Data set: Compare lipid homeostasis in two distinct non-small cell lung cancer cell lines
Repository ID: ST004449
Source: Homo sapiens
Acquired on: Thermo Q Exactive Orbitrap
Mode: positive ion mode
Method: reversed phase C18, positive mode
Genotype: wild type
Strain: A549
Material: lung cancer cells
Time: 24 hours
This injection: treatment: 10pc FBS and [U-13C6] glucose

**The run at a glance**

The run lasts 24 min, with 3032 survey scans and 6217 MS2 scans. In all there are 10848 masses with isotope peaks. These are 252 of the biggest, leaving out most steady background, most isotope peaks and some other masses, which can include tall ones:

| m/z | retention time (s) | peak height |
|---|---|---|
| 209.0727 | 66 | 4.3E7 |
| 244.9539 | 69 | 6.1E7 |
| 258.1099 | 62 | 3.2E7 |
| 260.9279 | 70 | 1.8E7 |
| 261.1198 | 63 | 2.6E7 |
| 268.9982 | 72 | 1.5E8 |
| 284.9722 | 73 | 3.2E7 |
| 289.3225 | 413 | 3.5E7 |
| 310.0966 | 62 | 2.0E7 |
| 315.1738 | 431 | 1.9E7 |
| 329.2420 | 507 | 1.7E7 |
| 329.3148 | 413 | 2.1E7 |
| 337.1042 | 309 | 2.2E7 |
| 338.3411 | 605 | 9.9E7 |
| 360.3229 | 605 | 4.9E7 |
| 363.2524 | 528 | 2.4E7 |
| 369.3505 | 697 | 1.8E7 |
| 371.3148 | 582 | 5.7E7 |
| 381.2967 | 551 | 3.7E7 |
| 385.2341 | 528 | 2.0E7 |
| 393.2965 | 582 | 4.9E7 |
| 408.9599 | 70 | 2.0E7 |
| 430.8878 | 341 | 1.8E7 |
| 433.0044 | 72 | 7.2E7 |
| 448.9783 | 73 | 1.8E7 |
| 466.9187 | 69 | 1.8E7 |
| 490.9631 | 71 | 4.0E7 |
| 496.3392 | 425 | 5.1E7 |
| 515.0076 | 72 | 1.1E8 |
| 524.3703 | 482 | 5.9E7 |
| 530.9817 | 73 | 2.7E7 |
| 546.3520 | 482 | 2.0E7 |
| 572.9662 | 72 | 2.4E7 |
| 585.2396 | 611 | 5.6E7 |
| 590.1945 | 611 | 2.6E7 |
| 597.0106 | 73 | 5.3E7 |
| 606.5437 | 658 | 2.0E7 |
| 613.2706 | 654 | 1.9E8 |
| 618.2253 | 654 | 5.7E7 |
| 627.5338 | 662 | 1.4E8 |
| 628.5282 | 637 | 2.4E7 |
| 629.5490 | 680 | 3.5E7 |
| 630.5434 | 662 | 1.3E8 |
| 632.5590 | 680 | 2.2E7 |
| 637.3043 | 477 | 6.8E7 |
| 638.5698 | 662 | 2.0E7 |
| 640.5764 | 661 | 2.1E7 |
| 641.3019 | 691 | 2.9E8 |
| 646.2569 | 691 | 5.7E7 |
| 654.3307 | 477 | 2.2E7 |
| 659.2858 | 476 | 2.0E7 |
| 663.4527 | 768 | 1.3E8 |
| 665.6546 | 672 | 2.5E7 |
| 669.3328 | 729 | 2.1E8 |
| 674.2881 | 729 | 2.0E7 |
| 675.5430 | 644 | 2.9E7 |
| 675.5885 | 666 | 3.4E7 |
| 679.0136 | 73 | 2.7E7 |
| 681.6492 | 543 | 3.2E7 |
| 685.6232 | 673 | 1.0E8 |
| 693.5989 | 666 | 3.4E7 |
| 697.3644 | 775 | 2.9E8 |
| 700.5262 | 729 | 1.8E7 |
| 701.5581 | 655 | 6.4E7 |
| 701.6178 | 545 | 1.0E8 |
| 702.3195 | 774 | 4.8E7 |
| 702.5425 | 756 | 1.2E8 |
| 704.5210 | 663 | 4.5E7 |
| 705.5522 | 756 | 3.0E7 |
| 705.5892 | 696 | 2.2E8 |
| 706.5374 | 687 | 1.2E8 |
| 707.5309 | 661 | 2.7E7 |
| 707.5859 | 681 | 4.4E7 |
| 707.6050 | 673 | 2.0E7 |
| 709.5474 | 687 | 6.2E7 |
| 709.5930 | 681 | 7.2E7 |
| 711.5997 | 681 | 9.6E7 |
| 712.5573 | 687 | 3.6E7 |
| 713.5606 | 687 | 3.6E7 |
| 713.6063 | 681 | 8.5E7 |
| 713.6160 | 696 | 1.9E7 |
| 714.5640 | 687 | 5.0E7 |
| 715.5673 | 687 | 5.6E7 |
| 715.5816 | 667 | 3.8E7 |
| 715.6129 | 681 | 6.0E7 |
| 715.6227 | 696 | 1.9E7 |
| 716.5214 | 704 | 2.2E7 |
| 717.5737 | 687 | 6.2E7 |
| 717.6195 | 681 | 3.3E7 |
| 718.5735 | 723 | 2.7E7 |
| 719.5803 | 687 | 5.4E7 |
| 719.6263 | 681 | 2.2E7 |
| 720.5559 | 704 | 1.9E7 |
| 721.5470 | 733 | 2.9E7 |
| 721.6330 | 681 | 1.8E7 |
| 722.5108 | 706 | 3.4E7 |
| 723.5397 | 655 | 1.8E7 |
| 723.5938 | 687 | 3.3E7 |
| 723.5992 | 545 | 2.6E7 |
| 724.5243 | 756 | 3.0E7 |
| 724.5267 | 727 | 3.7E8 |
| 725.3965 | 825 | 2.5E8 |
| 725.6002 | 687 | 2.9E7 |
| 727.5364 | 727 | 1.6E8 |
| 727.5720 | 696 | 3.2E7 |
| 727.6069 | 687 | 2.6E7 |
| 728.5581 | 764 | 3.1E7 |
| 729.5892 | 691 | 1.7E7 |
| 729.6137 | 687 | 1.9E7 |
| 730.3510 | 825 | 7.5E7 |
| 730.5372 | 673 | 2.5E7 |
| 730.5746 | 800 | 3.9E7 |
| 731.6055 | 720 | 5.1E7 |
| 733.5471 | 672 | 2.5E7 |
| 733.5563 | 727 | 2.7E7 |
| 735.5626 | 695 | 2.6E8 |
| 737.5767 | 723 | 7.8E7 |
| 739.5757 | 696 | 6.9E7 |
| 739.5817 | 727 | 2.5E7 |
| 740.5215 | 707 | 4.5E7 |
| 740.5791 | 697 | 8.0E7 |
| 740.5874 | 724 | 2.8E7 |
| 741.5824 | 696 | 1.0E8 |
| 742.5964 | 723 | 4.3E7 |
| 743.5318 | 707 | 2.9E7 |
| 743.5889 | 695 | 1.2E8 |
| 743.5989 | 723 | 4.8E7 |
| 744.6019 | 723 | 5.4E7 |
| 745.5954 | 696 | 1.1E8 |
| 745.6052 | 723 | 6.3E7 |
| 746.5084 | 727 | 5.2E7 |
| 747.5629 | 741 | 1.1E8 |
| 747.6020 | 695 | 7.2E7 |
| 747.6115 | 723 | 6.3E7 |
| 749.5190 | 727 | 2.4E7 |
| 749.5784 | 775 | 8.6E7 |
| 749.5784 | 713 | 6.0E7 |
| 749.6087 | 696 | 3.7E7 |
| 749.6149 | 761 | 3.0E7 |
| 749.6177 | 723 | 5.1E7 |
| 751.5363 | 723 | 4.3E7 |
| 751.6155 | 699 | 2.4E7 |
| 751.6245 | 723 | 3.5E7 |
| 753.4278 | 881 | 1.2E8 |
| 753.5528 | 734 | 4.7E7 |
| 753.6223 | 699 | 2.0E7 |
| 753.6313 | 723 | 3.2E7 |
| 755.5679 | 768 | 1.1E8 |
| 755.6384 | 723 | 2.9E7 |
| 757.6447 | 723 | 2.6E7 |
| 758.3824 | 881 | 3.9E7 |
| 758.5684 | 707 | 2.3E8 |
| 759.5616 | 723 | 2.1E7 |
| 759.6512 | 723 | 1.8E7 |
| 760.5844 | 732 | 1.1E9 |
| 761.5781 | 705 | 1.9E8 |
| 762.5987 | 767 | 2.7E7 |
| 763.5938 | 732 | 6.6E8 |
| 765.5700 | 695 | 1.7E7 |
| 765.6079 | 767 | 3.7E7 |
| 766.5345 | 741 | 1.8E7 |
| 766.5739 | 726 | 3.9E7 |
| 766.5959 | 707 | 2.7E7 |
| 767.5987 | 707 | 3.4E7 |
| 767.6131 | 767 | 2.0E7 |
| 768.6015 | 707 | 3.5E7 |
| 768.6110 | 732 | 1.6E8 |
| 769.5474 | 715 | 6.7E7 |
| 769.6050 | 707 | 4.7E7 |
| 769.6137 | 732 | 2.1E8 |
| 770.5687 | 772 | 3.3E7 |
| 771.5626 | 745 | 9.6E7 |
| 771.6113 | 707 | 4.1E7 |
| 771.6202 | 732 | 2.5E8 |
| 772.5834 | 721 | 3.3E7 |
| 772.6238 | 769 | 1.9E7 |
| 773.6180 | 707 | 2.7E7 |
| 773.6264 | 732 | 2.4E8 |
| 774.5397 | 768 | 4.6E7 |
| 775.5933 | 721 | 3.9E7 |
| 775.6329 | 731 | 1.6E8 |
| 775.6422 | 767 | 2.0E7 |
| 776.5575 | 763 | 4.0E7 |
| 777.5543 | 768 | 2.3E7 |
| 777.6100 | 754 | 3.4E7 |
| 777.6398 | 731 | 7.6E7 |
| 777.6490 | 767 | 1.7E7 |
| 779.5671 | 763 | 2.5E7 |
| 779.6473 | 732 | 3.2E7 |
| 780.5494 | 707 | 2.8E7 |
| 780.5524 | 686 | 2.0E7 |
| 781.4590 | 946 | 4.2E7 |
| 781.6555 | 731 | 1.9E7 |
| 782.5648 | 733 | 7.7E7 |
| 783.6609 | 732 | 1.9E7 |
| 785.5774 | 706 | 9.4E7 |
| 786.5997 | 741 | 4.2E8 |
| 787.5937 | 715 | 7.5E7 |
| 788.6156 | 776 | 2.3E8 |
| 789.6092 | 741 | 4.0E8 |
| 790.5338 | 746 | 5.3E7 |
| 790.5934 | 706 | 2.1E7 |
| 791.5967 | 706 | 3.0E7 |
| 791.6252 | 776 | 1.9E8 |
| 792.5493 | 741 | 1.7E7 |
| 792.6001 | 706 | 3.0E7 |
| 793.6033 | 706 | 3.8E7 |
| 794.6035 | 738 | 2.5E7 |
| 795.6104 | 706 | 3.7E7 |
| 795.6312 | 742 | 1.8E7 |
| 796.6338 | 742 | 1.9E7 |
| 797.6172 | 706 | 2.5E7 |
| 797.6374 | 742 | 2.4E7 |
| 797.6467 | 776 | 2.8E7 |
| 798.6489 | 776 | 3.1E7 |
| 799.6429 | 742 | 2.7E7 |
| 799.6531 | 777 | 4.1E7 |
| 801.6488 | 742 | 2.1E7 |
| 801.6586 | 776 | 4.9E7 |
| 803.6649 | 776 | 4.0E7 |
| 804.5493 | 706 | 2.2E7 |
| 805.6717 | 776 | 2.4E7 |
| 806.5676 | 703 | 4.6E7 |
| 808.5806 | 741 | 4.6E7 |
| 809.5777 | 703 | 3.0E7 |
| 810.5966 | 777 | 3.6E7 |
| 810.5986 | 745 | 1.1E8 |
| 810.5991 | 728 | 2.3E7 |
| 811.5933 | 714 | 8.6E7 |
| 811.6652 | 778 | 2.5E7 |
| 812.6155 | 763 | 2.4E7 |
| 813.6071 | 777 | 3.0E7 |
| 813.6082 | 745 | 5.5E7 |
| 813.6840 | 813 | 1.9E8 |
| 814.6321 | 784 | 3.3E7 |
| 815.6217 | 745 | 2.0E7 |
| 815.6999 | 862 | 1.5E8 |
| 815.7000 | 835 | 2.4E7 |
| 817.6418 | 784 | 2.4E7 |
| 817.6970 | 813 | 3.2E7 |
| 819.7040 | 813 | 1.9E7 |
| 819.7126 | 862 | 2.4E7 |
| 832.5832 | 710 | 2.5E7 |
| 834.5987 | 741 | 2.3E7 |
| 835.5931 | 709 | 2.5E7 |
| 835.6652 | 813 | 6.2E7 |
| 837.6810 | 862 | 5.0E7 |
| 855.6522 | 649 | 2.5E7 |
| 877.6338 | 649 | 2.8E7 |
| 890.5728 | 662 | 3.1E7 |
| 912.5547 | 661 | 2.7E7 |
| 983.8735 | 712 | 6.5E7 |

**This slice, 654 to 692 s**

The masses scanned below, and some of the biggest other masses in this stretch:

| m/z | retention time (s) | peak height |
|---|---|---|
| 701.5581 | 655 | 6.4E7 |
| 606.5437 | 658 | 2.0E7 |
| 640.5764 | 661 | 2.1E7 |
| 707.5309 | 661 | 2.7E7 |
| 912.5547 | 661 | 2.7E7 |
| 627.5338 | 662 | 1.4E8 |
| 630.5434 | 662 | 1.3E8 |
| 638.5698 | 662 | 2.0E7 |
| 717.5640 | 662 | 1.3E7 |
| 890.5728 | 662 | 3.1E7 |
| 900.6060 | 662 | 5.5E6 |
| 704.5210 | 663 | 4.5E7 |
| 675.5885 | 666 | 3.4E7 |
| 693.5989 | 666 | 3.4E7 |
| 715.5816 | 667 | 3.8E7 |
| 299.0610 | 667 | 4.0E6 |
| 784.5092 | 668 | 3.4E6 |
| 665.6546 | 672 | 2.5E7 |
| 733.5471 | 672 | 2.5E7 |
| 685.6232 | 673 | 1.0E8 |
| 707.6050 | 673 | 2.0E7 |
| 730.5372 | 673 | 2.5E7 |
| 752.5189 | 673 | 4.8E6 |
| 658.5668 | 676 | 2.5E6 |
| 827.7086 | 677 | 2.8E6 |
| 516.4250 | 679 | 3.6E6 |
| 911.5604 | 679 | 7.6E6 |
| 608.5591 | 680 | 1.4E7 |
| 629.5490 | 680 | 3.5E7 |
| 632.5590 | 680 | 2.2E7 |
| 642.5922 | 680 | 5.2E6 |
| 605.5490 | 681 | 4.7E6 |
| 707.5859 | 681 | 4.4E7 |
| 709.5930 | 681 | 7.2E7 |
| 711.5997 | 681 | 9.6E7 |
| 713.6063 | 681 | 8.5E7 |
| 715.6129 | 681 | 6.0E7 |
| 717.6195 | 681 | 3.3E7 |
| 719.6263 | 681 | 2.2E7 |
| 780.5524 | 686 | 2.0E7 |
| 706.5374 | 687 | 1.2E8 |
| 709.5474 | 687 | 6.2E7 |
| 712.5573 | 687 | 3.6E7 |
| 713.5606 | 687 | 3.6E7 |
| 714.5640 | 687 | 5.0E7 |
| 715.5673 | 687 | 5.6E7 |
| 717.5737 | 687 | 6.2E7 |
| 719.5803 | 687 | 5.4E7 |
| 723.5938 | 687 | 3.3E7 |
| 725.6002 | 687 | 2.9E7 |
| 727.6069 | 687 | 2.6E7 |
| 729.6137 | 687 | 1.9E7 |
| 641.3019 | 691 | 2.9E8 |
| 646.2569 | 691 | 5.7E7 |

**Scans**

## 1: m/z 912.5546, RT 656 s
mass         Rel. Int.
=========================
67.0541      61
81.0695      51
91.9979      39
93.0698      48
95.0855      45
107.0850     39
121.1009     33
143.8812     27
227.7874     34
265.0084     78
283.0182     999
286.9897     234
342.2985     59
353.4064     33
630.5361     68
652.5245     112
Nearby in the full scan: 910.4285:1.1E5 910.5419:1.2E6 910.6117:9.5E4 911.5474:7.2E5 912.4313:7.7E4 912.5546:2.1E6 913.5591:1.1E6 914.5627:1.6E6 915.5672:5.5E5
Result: By mass alone: 81.0695 C6H9+, 67.0541 C5H7+.

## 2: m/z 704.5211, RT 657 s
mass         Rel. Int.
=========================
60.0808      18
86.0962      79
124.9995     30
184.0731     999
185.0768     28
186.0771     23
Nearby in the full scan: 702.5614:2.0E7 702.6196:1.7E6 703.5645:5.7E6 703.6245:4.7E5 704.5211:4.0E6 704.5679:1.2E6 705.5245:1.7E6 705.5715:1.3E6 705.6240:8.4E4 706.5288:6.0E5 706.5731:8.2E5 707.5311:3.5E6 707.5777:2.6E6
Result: PC 30:1, C38H74NO8P, [M+H]+; phosphatidylcholine by its class-specific fragments. Only the total of carbons and double bonds is known.
Annotated peaks: 86.0962 C5H12N+ | 184.0731 C5H15NO4P+

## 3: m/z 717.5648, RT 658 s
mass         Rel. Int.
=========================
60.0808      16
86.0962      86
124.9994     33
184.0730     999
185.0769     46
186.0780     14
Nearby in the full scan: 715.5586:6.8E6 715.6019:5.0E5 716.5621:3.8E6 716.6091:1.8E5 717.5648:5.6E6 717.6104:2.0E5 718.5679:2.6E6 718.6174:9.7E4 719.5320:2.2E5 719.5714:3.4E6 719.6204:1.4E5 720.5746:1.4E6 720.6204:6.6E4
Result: By mass alone: 86.0962 C5H12N+. Ranked ion formulas (unconfirmed): C38H78N4O6P+, score 0.11.

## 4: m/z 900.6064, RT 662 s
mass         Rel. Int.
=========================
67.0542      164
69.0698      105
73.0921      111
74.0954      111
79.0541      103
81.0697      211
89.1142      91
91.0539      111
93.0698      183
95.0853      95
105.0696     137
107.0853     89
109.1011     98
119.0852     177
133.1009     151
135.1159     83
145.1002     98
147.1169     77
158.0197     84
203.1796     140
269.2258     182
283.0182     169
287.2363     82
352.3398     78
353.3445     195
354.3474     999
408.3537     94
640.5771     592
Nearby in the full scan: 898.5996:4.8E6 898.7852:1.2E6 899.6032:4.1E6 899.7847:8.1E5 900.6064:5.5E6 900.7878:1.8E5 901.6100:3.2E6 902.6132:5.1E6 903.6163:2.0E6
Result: By mass alone: 147.1169 C11H15+, 145.1002 C11H13+, 135.1159 C10H15+, 133.1009 C10H13+, 119.0852 C9H11+, 109.1011 C8H13+, 107.0853 C8H11+, 105.0696 C8H9+, 95.0853 C7H11+, 93.0698 C7H9+, 91.0539 C7H7+, 81.0697 C6H9+, 79.0541 C6H7+, 69.0698 C5H9+, 67.0542 C5H7+.

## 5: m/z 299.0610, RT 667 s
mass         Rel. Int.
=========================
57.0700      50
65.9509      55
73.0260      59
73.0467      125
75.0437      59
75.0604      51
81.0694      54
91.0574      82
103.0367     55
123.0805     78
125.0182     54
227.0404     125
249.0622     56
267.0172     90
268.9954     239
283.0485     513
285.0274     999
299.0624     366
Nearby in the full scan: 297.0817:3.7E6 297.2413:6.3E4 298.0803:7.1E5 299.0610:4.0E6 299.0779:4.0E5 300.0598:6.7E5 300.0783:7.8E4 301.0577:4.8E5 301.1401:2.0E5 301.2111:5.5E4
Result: By mass alone: 81.0694 C6H9+, 75.0437 C3H7O2+, 57.0700 C4H9+.

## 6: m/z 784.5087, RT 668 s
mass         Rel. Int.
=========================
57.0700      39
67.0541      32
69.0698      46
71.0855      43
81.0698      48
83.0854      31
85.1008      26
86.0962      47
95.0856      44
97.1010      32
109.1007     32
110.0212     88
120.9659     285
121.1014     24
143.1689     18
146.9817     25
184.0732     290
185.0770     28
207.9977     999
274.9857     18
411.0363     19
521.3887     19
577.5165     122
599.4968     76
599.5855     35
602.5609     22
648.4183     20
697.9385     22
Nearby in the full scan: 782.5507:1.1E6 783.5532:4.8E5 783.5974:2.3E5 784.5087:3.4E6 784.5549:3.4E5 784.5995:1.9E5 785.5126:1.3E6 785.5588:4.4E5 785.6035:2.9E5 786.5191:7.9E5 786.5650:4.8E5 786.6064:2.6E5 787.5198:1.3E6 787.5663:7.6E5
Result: Tentative composition C40H76NNaO10P+. Class: Glycerophospholipids.
Annotated peaks: 69.0698 C5H9+ | 71.0855 C5H11+ | 81.0698 C6H9+ | 86.0962 C5H12N+ | 95.0856 C7H11+ | 110.0212 C3H5NNaO2+ | 207.9977 C3H8NNaO6P+

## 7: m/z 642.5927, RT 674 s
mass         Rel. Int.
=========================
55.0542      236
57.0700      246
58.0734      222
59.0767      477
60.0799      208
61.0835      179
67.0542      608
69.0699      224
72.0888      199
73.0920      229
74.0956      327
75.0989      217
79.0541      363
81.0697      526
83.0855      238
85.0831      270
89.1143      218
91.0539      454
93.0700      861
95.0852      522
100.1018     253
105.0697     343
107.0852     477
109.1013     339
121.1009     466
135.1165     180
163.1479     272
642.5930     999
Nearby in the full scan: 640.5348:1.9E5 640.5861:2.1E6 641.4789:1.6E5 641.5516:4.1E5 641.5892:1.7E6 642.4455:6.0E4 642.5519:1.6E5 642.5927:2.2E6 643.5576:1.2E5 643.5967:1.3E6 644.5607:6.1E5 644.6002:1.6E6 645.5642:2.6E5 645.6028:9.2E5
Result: By mass alone: 163.1479 C12H19+, 135.1165 C10H15+, 121.1009 C9H13+, 109.1013 C8H13+, 107.0852 C8H11+, 105.0697 C8H9+, 95.0852 C7H11+, 93.0700 C7H9+, 91.0539 C7H7+, 83.0855 C6H11+, 81.0697 C6H9+, 79.0541 C6H7+, 74.0956 C4H12N+, 69.0699 C5H9+, 67.0542 C5H7+, 57.0700 C4H9+, 55.0542 C4H7+. Possible markers: 91.0539 (benzyl or tropylium). Ranked ion formulas (unconfirmed): C41H76N3O2+, score 0.44.

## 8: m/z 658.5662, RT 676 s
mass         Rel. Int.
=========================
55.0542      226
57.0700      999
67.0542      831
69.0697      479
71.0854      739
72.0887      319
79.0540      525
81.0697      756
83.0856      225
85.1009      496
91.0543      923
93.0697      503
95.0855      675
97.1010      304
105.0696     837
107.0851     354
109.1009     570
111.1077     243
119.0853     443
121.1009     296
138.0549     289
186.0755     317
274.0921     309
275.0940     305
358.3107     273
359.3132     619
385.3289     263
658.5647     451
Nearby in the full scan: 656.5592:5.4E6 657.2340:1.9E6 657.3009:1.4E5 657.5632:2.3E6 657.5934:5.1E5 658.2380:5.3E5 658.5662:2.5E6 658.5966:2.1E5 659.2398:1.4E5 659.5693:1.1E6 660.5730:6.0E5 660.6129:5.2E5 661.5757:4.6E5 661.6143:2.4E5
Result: By mass alone: 138.0549 C7H8NO2+, 121.1009 C9H13+, 119.0853 C9H11+, 109.1009 C8H13+, 107.0851 C8H11+, 105.0696 C8H9+, 97.1010 C7H13+, 95.0855 C7H11+, 93.0697 C7H9+, 91.0543 C7H7+, 85.1009 C6H13+, 83.0856 C6H11+, 81.0697 C6H9+, 79.0540 C6H7+, 71.0854 C5H11+, 69.0697 C5H9+, 67.0542 C5H7+, 57.0700 C4H9+, 55.0542 C4H7+. Possible markers: 91.0543 (benzyl or tropylium).

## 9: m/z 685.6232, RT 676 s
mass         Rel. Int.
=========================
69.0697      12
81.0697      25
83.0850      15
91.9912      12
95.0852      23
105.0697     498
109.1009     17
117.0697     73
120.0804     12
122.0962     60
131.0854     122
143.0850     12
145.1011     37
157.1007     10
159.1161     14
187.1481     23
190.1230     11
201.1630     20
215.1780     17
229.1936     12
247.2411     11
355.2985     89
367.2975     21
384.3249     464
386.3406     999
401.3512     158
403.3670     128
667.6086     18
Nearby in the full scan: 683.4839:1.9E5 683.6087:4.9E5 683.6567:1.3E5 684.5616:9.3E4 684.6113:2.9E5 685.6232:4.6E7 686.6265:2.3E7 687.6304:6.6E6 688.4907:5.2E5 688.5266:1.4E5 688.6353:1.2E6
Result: Tentative composition C44H81N2O3+.
Annotated peaks: 105.0697 C8H9+ | 117.0697 C9H9+ | 122.0962 C8H12N+ | 131.0854 C10H11+ | 355.2985 C25H39O+ | 384.3249 C26H42NO+ | 386.3406 C26H44NO+ | 401.3512 C26H45N2O+ | 403.3670 C26H47N2O+
Structure candidates for C44H80N2O3 [M+H]+, most likely first: CCCCCCCCCCCCCCCCCC(=O)NCc1cccc(CNC(=O)CCCCCCCCCCC(O)CCCCCC)c1: 0.15 | CCCCCCCCCCCCCCCCCC(=O)NCc1ccc(CNC(=O)CCCCCCCCCCC(O)CCCCCC)cc1 (in silico): 0.04 | none of these: 0.81

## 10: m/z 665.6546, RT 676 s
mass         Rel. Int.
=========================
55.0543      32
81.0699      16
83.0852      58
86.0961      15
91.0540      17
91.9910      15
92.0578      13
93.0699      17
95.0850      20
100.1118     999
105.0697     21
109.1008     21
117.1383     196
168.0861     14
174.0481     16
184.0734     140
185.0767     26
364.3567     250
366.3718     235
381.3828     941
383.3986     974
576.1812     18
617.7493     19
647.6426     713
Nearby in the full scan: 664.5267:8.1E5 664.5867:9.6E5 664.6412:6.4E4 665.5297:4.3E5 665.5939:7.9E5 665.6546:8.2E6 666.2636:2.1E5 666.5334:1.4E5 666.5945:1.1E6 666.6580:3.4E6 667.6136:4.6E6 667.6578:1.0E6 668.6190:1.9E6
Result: Ion C42H85N2O3+, likely [M+H]+ of C42H84N2O3; structure open. Class: Fatty Acyls.
Annotated peaks: 83.0852 C6H11+ | 100.1118 C6H14N+ | 117.1383 C6H17N2+ | 364.3567 C24H46NO+ | 366.3718 C24H48NO+ | 381.3828 C24H49N2O+ | 383.3986 C24H51N2O+ | 647.6426 C42H83N2O2+ loss of H2O
Structure candidates for C42H84N2O3 [M+H]+, most likely first: CCCCCCCCCCCCCCCCCC(=O)NCCCCCCNC(=O)CCCCCCCCCCC(O)CCCCCC (in silico): 0.18 | CCCCCCCCCCCCCCCCCC(=O)NCCCCCCNC(=O)CC(O)CCCCCCCCCCCCCCC (in silico): 0.03 | none of these: 0.79

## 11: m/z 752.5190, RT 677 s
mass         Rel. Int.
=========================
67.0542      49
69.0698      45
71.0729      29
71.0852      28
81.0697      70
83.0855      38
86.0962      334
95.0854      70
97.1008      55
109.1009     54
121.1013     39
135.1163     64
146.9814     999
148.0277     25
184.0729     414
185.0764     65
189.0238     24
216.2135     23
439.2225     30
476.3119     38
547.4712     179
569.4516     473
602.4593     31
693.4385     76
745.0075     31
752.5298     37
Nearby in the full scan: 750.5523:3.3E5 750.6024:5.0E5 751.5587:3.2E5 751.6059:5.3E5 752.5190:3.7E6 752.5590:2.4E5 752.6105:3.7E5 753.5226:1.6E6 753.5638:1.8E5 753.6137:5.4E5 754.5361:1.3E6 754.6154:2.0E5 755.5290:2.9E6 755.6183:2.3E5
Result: Ion formula C40H76NNaO8P+; adduct and structure open. Class: Glycerophospholipids.
Annotated peaks: 67.0542 C5H7+ | 69.0698 C5H9+ | 81.0697 C6H9+ | 86.0962 C5H12N+ | 95.0854 C7H11+ | 97.1008 C7H13+ | 109.1009 C8H13+ | 135.1163 C10H15+ | 146.9814 C2H5NaO4P+ | 547.4712 C35H63O4+

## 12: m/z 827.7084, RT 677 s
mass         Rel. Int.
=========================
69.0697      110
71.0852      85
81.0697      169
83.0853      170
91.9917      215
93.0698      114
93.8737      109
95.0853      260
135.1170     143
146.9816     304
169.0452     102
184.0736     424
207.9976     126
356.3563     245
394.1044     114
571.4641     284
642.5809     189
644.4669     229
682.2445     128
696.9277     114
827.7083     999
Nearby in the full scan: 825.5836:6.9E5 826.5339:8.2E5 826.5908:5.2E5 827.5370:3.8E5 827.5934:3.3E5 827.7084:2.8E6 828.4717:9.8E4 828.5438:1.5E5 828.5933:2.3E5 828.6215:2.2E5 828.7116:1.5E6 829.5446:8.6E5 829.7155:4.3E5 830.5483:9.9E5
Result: By mass alone: 135.1170 C10H15+, 95.0853 C7H11+, 93.0698 C7H9+, 83.0853 C6H11+, 81.0697 C6H9+, 71.0852 C5H11+, 69.0697 C5H9+.

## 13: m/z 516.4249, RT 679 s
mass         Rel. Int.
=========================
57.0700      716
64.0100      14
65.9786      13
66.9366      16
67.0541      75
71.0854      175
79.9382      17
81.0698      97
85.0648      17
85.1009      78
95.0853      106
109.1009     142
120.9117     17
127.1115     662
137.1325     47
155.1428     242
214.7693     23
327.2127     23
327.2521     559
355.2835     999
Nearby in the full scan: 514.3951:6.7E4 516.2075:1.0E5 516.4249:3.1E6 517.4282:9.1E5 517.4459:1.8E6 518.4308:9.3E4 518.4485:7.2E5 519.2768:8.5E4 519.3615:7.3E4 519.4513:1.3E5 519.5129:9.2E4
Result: Ion C29H58NO6+, likely [M+NH4]+ of C29H54O6; structure open. Class: Glycerolipids.
Annotated peaks: 57.0700 C4H9+ | 67.0541 C5H7+ | 71.0854 C5H11+ | 81.0698 C6H9+ | 85.1009 C6H13+ | 95.0853 C7H11+ | 109.1009 C8H13+ | 127.1115 C8H15O+ | 137.1325 C10H17+ | 155.1428 C10H19O+ | 327.2521 C19H35O4+ | 355.2835 C21H39O4+

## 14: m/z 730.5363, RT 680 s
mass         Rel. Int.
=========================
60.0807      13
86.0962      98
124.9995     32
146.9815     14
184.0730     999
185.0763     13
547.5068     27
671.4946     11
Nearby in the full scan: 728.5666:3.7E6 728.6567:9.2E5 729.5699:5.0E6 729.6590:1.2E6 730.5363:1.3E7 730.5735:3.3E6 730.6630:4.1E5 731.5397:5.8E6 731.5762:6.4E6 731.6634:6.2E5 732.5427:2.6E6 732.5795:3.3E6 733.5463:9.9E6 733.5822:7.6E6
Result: phosphatidylcholine; PC 32:2; C40H76NO8P; [M+H]+. Sum composition; the individual chains are not resolved.
Annotated peaks: 86.0962 C5H12N+ | 184.0730 C5H15NO4P+

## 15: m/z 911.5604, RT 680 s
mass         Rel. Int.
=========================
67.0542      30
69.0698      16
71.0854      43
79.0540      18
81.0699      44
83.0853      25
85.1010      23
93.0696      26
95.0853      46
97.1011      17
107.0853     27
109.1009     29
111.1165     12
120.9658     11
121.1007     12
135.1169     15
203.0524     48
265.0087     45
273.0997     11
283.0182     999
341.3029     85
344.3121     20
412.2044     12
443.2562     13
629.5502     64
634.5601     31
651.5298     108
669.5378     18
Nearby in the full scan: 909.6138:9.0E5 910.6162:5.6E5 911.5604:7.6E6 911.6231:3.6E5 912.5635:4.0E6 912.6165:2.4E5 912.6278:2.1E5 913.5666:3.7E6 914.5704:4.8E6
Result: Lipid PI 38:3 (C47H85O13P, [M+Na]+); chains and positions are not fixed.
Annotated peaks: 71.0854 C5H11+ | 81.0699 C6H9+ | 95.0853 C7H11+ | 203.0524 C6H12NaO6+ | 265.0087 C6H11NaO8P+ | 283.0182 C6H13NaO9P+ | 341.3029 C21H41O3+ | 629.5502 C41H73O4+

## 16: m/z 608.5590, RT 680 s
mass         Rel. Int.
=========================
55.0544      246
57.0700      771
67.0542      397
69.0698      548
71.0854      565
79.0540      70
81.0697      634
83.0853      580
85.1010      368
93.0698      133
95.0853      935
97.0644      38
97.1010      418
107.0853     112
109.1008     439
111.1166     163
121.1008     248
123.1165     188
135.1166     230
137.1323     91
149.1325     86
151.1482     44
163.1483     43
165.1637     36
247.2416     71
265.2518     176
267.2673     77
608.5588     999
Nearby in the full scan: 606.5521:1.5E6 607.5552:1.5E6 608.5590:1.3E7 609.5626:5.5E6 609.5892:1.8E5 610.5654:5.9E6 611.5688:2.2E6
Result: Ranked ion formulas (unconfirmed): C38H74NO4+, score 0.70. Under C38H74NO4+: fragment formulas: 267.2673 C18H35O+, 265.2518 C18H33O+, 247.2416 C18H31+, 163.1483 C12H19+, 151.1482 C11H19+, 149.1325 C11H17+, 137.1323 C10H17+, 135.1166 C10H15+, 123.1165 C9H15+, 121.1008 C9H13+, 111.1166 C8H15+, 109.1008 C8H13+, 107.0853 C8H11+, 97.1010 C7H13+, 97.0644 C6H9O+, 95.0853 C7H11+, 93.0698 C7H9+, 85.1010 C6H13+, 83.0853 C6H11+, 81.0697 C6H9+, 79.0540 C6H7+, 71.0854 C5H11+, 69.0698 C5H9+, 67.0542 C5H7+, 57.0700 C4H9+, 55.0544 C4H7+.

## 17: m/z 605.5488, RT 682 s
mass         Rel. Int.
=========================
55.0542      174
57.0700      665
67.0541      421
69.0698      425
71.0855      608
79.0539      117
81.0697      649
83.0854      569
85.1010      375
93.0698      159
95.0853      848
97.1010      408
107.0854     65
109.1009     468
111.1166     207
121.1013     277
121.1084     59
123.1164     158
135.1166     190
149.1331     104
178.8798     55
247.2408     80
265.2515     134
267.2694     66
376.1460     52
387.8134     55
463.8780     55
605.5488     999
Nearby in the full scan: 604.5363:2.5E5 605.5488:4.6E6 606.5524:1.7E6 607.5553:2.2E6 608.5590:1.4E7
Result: Ion C39H73O4+, likely [M+H-H2O]+ of C39H74O5; structure open. Class: Glycerolipids.
Annotated peaks: 55.0542 C4H7+ | 57.0700 C4H9+ | 67.0541 C5H7+ | 69.0698 C5H9+ | 71.0855 C5H11+ | 79.0539 C6H7+ | 81.0697 C6H9+ | 83.0854 C6H11+ | 85.1010 C6H13+ | 93.0698 C7H9+ | 95.0853 C7H11+ | 97.1010 C7H13+ | 107.0854 C8H11+ | 109.1009 C8H13+ | 111.1166 C8H15+ | 121.1013 C9H13+ | 123.1164 C9H15+ | 135.1166 C10H15+ | 149.1331 C11H17+ | 247.2408 C18H31+ | 265.2515 C18H33O+ | 605.5488 precursor

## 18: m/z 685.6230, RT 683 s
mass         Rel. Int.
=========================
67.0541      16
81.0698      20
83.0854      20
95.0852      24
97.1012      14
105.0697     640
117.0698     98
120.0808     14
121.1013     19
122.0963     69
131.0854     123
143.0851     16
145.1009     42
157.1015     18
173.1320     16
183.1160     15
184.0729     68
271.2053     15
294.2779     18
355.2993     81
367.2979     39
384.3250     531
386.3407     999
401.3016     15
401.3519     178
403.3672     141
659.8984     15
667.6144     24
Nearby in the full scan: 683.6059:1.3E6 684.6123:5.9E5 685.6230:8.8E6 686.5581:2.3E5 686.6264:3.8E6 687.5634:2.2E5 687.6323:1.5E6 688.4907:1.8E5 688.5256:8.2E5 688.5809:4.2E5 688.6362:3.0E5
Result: Tentative composition C44H81N2O3+.
Annotated peaks: 105.0697 C8H9+ | 117.0698 C9H9+ | 122.0963 C8H12N+ | 131.0854 C10H11+ | 145.1009 C11H13+ | 355.2993 C25H39O+ | 384.3250 C26H42NO+ | 386.3407 C26H44NO+ | 401.3519 C26H45N2O+ | 403.3672 C26H47N2O+
Structure candidates for C44H80N2O3 [M+H]+, most likely first: CCCCCCCCCCCCCCCCCC(=O)NCc1cccc(CNC(=O)CCCCCCCCCCC(O)CCCCCC)c1: 0.15 | CCCCCCCCCCCCCCCCCC(=O)NCc1ccc(CNC(=O)CCCCCCCCCCC(O)CCCCCC)cc1 (in silico): 0.04 | none of these: 0.81

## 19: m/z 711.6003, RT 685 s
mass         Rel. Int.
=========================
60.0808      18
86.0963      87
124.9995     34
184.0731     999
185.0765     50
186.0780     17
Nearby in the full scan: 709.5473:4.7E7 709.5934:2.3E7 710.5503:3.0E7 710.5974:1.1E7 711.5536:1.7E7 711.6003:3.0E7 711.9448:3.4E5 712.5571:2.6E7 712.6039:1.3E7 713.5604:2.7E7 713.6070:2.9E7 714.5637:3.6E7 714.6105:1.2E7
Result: By mass alone: 86.0963 C5H12N+. Ranked ion formulas (unconfirmed): C38H84N2O7P+, score 0.08.

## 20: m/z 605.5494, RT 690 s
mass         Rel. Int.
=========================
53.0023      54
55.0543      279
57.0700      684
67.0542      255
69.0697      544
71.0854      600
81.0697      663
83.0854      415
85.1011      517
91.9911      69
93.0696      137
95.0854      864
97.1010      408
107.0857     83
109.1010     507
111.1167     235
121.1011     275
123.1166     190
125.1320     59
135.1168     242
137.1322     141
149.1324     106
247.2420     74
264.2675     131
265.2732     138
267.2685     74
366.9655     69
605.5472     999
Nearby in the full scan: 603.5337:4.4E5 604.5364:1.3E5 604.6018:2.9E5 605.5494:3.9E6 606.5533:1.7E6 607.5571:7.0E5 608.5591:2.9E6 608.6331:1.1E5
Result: Ion formula C39H73O4+; adduct and structure open. Class: Glycerolipids.
Annotated peaks: 53.0023 C3HO+ | 55.0543 C4H7+ | 57.0700 C4H9+ | 67.0542 C5H7+ | 69.0697 C5H9+ | 71.0854 C5H11+ | 81.0697 C6H9+ | 83.0854 C6H11+ | 85.1011 C6H13+ | 93.0696 C7H9+ | 95.0854 C7H11+ | 97.1010 C7H13+ | 107.0857 C8H11+ | 109.1010 C8H13+ | 111.1167 C8H15+ | 121.1011 C9H13+ | 123.1166 C9H15+ | 125.1320 C9H17+ | 135.1168 C10H15+ | 137.1322 C10H17+ | 149.1324 C11H17+ | 247.2420 C18H31+ | 267.2685 C18H35O+ | 605.5472 precursor

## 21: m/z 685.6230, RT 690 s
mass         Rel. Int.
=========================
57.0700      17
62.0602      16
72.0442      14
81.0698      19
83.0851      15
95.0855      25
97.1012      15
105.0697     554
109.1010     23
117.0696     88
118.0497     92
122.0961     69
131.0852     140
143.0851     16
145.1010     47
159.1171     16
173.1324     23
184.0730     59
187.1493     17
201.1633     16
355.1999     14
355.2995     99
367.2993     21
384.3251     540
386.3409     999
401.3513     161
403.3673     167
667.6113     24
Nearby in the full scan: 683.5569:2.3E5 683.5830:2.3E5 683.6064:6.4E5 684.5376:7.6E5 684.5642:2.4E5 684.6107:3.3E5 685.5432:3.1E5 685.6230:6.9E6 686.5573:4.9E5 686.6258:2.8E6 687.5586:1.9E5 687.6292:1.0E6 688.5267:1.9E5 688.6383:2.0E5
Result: Tentative composition C44H81N2O3+.
Annotated peaks: 105.0697 C8H9+ | 117.0696 C9H9+ | 118.0497 C4H8NO3+ | 122.0961 C8H12N+ | 131.0852 C10H11+ | 145.1010 C11H13+ | 355.2995 C25H39O+ | 384.3251 C26H42NO+ | 386.3409 C26H44NO+ | 401.3513 C26H45N2O+ | 403.3673 C26H47N2O+
Structure candidates for C44H80N2O3 [M+H]+, most likely first: CCCCCCCCCCCCCCCCCC(=O)NCc1cccc(CNC(=O)CCCCCCCCCCC(O)CCCCCC)c1: 0.15 | CCCCCCCCCCCCCCCCCC(=O)NCc1ccc(CNC(=O)CCCCCCCCCCC(O)CCCCCC)cc1 (in silico): 0.04 | none of these: 0.81

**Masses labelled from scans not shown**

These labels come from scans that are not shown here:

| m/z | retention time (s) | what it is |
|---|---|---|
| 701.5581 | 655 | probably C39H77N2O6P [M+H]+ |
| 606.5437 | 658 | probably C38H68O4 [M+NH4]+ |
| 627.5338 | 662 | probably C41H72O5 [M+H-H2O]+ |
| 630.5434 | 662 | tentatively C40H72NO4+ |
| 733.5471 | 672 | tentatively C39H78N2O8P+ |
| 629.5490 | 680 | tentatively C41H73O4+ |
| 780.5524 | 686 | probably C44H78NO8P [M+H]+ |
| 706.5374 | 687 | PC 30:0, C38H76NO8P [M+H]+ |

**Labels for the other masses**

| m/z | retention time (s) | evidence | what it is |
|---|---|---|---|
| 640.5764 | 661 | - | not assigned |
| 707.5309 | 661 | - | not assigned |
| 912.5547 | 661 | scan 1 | not assigned |
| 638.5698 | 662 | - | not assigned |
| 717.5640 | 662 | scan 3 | not assigned |
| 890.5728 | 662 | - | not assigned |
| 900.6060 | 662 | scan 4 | not assigned |
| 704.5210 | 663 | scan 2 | PC 30:1, C38H74NO8P [M+H]+ |
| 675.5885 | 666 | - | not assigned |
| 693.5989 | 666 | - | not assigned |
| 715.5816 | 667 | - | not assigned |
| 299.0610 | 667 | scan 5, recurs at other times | not assigned (perhaps background, or a peak's tail) |
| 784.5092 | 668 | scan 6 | tentatively C40H76NNaO10P+ |
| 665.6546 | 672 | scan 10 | probably C42H84N2O3 [M+H]+ |
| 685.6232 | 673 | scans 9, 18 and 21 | tentatively C44H81N2O3+ |
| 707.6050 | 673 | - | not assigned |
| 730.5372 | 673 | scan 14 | PC 32:2, C40H76NO8P [M+H]+ |
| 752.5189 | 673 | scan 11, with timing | probably [M+Na]+ of the molecule that gives 730.5372 (PC 32:2) |
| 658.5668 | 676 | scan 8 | not assigned |
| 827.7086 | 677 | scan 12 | not assigned |
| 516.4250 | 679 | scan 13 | probably C29H54O6 [M+NH4]+ |
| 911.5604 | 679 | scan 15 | PI 38:3, C47H85O13P [M+Na]+ |
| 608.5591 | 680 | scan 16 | not assigned |
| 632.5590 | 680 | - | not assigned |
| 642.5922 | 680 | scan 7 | not assigned |
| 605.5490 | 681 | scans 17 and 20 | probably C39H74O5 [M+H-H2O]+ |
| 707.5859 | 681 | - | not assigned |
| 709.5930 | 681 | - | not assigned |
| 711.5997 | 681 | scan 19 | not assigned |
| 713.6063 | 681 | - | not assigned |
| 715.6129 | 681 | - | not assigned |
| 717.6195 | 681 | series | likely a PEG-type polymer or detergent, in a series with steps of C2H4O |
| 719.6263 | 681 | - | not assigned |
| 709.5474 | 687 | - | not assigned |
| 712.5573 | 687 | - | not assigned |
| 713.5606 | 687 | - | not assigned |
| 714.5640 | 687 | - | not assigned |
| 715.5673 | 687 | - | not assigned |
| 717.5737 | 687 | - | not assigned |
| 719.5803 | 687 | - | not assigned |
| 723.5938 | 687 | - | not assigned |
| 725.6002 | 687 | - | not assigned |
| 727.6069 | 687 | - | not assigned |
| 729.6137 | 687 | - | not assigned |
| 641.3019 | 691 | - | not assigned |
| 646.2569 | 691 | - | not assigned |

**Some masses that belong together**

- At 673 s, 2 masses probably come from one molecule, PC 32:2 (C40H76NO8P): 730.5372 [M+H]+ and 752.5189 [M+Na]+.